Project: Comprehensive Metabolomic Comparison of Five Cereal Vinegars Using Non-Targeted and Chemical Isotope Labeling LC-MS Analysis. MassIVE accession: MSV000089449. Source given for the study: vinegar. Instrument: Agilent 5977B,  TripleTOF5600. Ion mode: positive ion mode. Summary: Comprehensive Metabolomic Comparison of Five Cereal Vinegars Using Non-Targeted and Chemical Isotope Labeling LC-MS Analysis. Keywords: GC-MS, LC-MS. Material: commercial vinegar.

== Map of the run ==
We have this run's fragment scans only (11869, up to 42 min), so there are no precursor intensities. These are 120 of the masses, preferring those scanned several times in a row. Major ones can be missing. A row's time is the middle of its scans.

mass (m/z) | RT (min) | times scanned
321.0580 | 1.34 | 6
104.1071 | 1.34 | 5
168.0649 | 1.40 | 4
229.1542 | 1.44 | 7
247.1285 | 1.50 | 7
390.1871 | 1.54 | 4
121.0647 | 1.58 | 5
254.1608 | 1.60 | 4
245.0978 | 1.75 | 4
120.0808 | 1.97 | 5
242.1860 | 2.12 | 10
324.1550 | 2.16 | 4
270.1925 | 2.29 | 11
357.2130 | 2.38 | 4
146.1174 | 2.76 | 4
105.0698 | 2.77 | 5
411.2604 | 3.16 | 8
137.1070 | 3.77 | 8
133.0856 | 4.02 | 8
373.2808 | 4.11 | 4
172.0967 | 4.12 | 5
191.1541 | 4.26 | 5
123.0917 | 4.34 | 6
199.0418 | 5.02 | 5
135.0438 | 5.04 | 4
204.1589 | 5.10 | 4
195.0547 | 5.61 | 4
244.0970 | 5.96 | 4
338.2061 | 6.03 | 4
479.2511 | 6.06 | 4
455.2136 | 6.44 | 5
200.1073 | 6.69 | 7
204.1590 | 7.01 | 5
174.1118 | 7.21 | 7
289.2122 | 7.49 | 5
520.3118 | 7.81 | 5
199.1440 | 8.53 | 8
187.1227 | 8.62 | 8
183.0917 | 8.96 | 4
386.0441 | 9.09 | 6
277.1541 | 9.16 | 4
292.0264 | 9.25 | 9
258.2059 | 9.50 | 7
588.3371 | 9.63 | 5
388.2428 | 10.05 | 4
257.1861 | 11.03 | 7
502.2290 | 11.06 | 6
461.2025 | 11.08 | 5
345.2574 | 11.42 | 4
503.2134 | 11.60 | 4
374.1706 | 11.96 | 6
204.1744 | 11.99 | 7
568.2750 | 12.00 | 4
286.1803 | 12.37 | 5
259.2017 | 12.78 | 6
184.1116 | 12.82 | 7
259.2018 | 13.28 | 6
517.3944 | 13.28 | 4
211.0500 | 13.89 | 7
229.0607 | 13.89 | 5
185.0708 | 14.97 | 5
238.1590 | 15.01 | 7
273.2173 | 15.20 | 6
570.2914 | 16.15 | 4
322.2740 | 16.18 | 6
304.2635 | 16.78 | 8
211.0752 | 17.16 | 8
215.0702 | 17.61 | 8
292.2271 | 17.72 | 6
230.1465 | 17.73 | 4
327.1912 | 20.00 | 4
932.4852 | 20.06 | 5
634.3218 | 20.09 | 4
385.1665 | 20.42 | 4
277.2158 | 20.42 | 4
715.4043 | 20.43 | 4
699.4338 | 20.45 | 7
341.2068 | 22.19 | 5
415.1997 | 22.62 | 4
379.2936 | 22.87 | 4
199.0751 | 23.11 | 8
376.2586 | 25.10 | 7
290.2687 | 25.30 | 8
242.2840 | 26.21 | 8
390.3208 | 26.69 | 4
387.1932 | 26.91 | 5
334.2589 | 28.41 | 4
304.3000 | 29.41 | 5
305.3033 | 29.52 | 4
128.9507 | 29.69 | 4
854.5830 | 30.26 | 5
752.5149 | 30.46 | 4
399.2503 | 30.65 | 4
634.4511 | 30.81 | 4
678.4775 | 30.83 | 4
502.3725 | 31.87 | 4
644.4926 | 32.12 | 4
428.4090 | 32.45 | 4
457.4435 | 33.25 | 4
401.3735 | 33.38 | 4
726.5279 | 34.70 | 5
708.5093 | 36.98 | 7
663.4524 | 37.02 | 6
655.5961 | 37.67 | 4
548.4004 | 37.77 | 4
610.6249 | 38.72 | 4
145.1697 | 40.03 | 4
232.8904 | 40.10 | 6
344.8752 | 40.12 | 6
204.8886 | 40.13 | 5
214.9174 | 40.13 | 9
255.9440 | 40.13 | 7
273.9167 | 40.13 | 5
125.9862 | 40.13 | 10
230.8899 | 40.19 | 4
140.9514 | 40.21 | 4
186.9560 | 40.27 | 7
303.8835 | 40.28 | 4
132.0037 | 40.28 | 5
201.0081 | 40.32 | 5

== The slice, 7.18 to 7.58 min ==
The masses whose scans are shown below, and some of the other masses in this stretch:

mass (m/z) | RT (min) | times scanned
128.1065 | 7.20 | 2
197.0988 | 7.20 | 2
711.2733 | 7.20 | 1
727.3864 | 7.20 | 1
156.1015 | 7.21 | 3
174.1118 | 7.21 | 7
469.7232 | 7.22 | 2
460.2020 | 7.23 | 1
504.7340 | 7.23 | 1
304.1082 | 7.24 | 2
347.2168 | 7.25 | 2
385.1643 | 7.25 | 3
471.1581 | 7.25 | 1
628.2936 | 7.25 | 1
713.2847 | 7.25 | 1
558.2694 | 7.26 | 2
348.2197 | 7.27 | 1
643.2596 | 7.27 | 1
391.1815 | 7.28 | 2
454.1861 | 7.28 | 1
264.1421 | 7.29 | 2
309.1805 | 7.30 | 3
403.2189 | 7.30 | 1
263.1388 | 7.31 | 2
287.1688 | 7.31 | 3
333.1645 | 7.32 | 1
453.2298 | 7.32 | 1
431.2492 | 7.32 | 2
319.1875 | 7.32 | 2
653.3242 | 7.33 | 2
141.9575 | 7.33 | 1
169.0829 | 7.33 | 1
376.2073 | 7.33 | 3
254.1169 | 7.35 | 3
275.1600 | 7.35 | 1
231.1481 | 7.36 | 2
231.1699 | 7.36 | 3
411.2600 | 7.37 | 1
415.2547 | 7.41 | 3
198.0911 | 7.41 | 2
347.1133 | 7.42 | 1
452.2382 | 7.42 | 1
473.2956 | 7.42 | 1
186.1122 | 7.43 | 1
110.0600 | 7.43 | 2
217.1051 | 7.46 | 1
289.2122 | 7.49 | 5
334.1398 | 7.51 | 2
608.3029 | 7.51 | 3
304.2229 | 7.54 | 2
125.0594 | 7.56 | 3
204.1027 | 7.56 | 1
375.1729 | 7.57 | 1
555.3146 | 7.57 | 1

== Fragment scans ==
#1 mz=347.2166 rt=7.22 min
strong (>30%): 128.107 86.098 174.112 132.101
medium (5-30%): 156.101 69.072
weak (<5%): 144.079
Ion formula C16H31N2O6+; adduct and structure open. Estimated probability 1.00. Likely class: Carboxylic acids and derivatives.
Peak formulas, by exact mass:
- 128.107 C7H14NO+
- 132.101 C6H14NO2+
- 156.101 C8H14NO2+ (loss of C8H17NO4)
- 174.112 C8H16NO3+ (loss of C8H15NO3)

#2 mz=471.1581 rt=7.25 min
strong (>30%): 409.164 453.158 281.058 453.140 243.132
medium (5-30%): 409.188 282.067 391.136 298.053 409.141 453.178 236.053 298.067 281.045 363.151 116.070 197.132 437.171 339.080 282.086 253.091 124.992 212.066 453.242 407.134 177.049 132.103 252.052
Precursor loses H2S to 437.171. Fragments with one fitting formula: 132.103 C6H14NO2+, 116.070 C5H10NO2+. No formula scored well. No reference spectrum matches.

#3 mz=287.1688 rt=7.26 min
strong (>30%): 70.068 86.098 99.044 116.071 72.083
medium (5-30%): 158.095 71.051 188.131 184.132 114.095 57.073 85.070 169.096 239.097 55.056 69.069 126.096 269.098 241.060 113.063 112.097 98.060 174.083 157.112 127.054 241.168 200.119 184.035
Fragments with one fitting formula: 116.071 C5H10NO2+, 69.069 C5H9+. No formula scored well. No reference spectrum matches.

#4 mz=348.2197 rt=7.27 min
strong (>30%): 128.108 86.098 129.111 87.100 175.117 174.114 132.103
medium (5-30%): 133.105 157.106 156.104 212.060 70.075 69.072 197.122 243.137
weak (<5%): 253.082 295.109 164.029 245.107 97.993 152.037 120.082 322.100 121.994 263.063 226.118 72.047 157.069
Ion formula C16H31N2O6+; adduct and structure open. The selected precursor is its M+1 isotope peak.

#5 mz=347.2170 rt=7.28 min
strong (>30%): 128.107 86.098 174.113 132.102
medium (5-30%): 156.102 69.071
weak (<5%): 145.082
Ion formula C16H31N2O6+; adduct and structure open. Estimated probability 1.00.
Peak formulas, by exact mass:
- 128.107 C7H14NO+
- 132.102 C6H14NO2+
- 156.102 C8H14NO2+ (loss of C8H17NO4)
- 174.113 C8H16NO3+ (loss of C8H15NO3)

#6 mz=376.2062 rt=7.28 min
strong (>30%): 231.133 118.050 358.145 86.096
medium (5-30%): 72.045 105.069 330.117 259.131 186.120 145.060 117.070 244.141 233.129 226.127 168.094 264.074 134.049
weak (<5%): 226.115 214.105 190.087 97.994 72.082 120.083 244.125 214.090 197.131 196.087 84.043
C16H30N3O7+; most likely C16H29N3O7 as [M+H]+. No structure assigned. Estimated probability 0.93.
Peak formulas, by exact mass:
- 72.045 C3H6NO+
- 86.096 C5H12N+
- 105.069 C8H9+
- 117.070 C9H9+
- 118.050 C4H8NO3+
- 145.060 C5H9N2O3+
- 190.087 C11H12NO2+
- 231.133 C10H19N2O4+ (loss of C6H11NO3)
- 233.129 C13H17N2O2+
Chance of each structure for C16H29N3O7 [M+H]+:
- CCC(C)C(NC(=O)C(N)CC(O)C(=O)O)C(=O)NC(C(=O)O)C(C)C (in silico) 0.07
- CC(C)CC(NC(=O)C(N)CC(O)C(=O)O)C(=O)NC(C(=O)O)C(C)C (in silico) 0.04
- none of these 0.89

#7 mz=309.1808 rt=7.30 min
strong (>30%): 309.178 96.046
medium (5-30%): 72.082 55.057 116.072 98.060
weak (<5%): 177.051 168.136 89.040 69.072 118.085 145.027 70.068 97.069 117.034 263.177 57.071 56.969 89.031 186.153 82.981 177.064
Fragments with one fitting formula: 118.085 C5H12NO2+, 89.040 C7H5+. No formula scored well. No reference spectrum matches.

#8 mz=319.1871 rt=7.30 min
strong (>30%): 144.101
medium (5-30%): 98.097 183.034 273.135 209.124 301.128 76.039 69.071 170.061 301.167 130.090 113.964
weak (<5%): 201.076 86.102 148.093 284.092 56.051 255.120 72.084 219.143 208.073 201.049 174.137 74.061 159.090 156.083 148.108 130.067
Fragments with one fitting formula: 98.097 C6H12N+, 76.039 C2H6NO2+, 69.071 C5H9+. No formula scored well. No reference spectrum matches.

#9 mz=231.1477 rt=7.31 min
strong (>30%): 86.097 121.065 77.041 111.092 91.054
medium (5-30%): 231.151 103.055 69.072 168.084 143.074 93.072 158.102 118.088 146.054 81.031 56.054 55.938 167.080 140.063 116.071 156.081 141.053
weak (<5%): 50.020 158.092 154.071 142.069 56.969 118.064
C14H19N2O+; most likely C14H18N2O as [M+H]+. No structure assigned. Estimated probability 0.74.
Peak formulas, by exact mass:
- 86.097 C5H12N+ (loss of C9H7NO)
- 91.054 C7H7+ (loss of C7H12N2O)
- 103.055 C8H7+ (loss of C6H12N2O)
- 111.092 C6H11N2+ (loss of C8H8O)
- 121.065 C8H9O+ (loss of C6H10N2)
- 156.081 C11H10N+ (loss of C3H9NO)
- 231.151 C14H19N2O+ precursor

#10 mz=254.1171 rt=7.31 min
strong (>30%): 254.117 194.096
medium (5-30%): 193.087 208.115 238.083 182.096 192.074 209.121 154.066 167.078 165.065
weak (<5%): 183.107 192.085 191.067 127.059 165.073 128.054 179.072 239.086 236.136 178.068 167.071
C16H16NO2+; most likely C16H15NO2 as [M+H]+. No structure assigned. Estimated probability 0.71.
Peak formulas, by exact mass:
- 154.066 C11H8N+ (loss of C5H8O2)
- 182.096 C13H12N+ (loss of C3H4O2)
- 194.096 C14H12N+ (loss of C2H4O2)
- 254.117 C16H16NO2+ precursor

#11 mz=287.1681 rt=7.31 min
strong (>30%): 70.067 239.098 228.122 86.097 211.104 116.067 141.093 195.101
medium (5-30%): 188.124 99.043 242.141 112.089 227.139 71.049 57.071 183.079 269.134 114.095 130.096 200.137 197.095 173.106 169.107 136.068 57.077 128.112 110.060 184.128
Fragments with one fitting formula: 130.096 C5H12N3O+, 86.097 C5H12N+, 57.071 C4H9+. Commonly read as 86.097 (leucine or isoleucine immonium), though other structures fit. No formula scored well. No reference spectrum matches.

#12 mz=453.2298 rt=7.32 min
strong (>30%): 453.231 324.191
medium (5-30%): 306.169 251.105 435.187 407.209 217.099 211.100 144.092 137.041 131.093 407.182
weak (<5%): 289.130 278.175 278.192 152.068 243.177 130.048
C19H34N4NaO7+; most likely C19H34N4O7 as [M+Na]+. No structure assigned. Another ion of the same compound would help confirm this. Estimated probability 0.92.
Peak formulas, by exact mass:
- 130.048 C3H9NNaO3+
- 131.093 C4H11N4O+
- 152.068 C6H11NNaO2+
- 251.105 C17H15O2+
- 278.175 C16H24NO3+ (loss of C3H10N3NaO4)
- 407.182 C18H28N2NaO7+ (loss of CH6N2)
- 453.231 C19H34N4NaO7+ precursor

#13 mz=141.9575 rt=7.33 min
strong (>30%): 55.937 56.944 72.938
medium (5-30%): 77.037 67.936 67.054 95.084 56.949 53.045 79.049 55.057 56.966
Likely inorganic or metal-containing ion. Estimated probability 0.80.

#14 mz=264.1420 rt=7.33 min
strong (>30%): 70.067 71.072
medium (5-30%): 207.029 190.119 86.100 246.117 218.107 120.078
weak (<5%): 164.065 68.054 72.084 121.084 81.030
Best ion formula, uncertain: C14H19N2O3+. The selected precursor is its M+1 isotope peak.

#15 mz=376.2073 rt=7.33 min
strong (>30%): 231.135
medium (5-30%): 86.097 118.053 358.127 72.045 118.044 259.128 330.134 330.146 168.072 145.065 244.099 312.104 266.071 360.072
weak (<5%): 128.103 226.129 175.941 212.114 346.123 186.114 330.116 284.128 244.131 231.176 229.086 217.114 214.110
Best ion formula, uncertain: C16H30N3O7+. Estimated probability 0.57.
Peak formulas, by exact mass:
- 72.045 C3H6NO+
- 86.097 C5H12N+
- 145.065 C10H9O+
- 231.135 C10H19N2O4+ (loss of C6H11NO3)
- 244.099 C14H14NO3+
- 259.128 C11H19N2O5+ (loss of C5H11NO2)

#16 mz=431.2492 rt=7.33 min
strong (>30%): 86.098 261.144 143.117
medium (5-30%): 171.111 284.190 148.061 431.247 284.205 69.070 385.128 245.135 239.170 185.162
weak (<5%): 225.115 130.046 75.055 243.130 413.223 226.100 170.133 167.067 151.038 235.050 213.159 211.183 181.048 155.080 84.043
C19H35N4O7+; most likely C19H34N4O7 as [M+H]+. No structure assigned. Estimated probability 0.95.
Peak formulas, by exact mass:
- 69.070 C5H9+
- 86.098 C5H12N+
- 148.061 C5H10NO4+
- 239.170 C8H23N4O4+ (loss of C11H12O3)
- 261.144 C11H21N2O5+ (loss of C8H14N2O2)
- 431.247 C19H35N4O7+ precursor
Chance of each structure for C19H34N4O7 [M+H]+:
- CCC(C)C(NC(=O)CN)C(=O)NC(C(=O)NC(CCC(=O)O)C(=O)O)C(C)CC (in silico) 0.08
- CCC(C)C(NC(=O)CN)C(=O)NC(CC(C)C)C(=O)NC(CCC(=O)O)C(=O)O (in silico) 0.04
- CC(C)CC(N)C(=O)NCC(=O)NC(CC(C)C)C(=O)NC(CCC(=O)O)C(=O)O 0.04
- none of these 0.84

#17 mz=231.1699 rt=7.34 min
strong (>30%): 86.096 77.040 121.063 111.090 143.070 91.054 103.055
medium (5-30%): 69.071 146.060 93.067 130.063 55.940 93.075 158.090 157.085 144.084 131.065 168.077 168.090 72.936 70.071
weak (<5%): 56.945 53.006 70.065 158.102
Fragments with one fitting formula: 86.096 C5H12N+. Commonly read as 86.096 (leucine or isoleucine immonium), though other structures fit. No formula scored well. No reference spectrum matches.

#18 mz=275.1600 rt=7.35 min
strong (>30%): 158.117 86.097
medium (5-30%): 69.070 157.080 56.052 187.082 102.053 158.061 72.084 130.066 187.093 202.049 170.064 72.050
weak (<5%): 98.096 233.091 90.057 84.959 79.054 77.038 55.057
C12H23N2O5+; most likely C12H22N2O5 as [M+H]+. No structure assigned. Estimated probability 0.96.
Peak formulas, by exact mass:
- 69.070 C5H9+
- 86.097 C5H12N+ (loss of C7H11NO5)
- 130.066 C9H8N+
- 158.061 C10H8NO+
- 158.117 C8H16NO2+ (loss of C4H7NO3)
Chance of each structure for C12H22N2O5 [M+H]+:
- CCC(C)C(NC(=O)C(C)O)C(=O)NC(C)C(=O)O (in silico) 0.13
- none of these 0.87

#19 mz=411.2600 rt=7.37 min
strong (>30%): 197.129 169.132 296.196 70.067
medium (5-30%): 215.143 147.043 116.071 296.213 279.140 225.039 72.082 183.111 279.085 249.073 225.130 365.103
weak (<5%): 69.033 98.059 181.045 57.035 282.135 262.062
C20H35N4O5+; most likely C20H34N4O5 as [M+H]+. No structure assigned. Estimated probability 0.96. Likely class: Polypeptides.
Peak formulas, by exact mass:
- 69.033 C4H5O+
- 72.082 C4H10N+
- 116.071 C5H10NO2+
- 147.043 C9H7O2+
- 183.111 C9H15N2O2+
- 197.129 C10H17N2O2+
- 215.143 C15H19O+ (loss of C5H16N4O4)
- 296.196 C15H26N3O3+ (loss of C5H9NO2)
- 296.213 C19H26N3+
Chance of each structure for C20H34N4O5 [M+H]+:
- CC(C)C(N)C(=O)N1CCCC1C(=O)NC(C(=O)N1CCCC1C(=O)O)C(C)C (in silico) 0.21
- Pro-Val-Val-Pro, CC(C)C(NC(=O)C1CCCN1)C(=O)NC(C(=O)N1CCCC1C(=O)O)C(C)C 0.04
- none of these 0.75

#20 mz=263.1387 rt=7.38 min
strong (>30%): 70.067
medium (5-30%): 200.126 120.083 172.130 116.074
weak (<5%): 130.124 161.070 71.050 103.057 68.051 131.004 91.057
C14H19N2O3+; most likely C14H18N2O3 as [M+H]+. No structure assigned. Some main peaks are unassigned, so the spectrum may be mixed.

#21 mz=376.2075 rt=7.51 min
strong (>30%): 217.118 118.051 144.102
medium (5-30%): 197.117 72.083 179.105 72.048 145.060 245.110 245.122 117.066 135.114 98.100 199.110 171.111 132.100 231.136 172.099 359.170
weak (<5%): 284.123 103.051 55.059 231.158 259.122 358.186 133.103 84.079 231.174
Fragments with one fitting formula: 145.060 C5H9N2O3+, 118.051 C4H8NO3+. No formula scored well. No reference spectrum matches.

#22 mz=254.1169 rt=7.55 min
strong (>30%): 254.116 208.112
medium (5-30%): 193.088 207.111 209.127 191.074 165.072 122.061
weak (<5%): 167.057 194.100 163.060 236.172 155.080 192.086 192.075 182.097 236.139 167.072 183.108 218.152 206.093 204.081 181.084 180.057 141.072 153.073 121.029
Precursor loses CH2O2 to 208.112. Tentative formulas, best first: C16H16NO2+, score 0.96. The first would be C16H15NO2 as [M+H]+. Assuming C16H16NO2+: peaks explained: 208.112 C15H14N+, 182.097 C13H12N+, 122.061 C7H8NO+. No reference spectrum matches.

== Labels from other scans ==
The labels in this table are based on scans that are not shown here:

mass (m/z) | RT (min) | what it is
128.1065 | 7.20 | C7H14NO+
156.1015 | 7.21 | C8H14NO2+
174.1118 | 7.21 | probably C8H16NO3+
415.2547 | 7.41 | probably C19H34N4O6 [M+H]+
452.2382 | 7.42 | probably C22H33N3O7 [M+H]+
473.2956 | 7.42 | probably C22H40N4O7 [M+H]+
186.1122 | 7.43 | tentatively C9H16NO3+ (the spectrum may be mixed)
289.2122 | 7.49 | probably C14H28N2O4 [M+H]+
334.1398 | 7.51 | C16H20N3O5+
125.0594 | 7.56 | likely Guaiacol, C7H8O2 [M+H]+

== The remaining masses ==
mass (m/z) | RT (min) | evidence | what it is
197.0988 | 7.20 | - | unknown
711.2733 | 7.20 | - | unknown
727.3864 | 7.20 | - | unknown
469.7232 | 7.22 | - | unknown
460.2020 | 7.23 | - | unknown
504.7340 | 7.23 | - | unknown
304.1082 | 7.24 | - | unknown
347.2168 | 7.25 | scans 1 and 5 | C16H31N2O6+
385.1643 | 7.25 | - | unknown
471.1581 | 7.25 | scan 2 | unknown
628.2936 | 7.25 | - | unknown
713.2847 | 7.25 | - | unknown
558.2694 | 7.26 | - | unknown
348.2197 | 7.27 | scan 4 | perhaps an isotope peak of C16H31N2O6+
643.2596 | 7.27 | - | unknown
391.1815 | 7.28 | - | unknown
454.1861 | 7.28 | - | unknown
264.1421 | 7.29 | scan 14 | perhaps an isotope peak of C14H19N2O3+
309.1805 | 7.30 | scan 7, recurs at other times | unknown (perhaps background, or a peak's tail)
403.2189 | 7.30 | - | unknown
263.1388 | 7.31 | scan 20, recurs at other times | probably C14H18N2O3 [M+H]+ (the spectrum may be mixed) (perhaps background, or a peak's tail)
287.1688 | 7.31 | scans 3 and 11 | unknown
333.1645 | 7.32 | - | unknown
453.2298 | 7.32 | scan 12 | probably C19H34N4O7 [M+Na]+
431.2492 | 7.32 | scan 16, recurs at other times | probably C19H34N4O7 [M+H]+ (perhaps background, or a peak's tail)
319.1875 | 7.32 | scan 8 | unknown
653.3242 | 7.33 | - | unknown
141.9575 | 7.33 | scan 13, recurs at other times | probably an inorganic or metal-containing ion (perhaps background, or a peak's tail)
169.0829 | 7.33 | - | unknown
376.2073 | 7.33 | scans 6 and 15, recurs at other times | probably C16H29N3O7 [M+H]+ (perhaps background, or a peak's tail)
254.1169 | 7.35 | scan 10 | probably C16H15NO2 [M+H]+
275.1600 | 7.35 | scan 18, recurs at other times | probably C12H22N2O5 [M+H]+ (perhaps background, or a peak's tail)
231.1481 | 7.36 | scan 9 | probably C14H18N2O [M+H]+
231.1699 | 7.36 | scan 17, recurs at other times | unknown (perhaps background, or a peak's tail)
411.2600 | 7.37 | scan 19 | probably C20H34N4O5 [M+H]+
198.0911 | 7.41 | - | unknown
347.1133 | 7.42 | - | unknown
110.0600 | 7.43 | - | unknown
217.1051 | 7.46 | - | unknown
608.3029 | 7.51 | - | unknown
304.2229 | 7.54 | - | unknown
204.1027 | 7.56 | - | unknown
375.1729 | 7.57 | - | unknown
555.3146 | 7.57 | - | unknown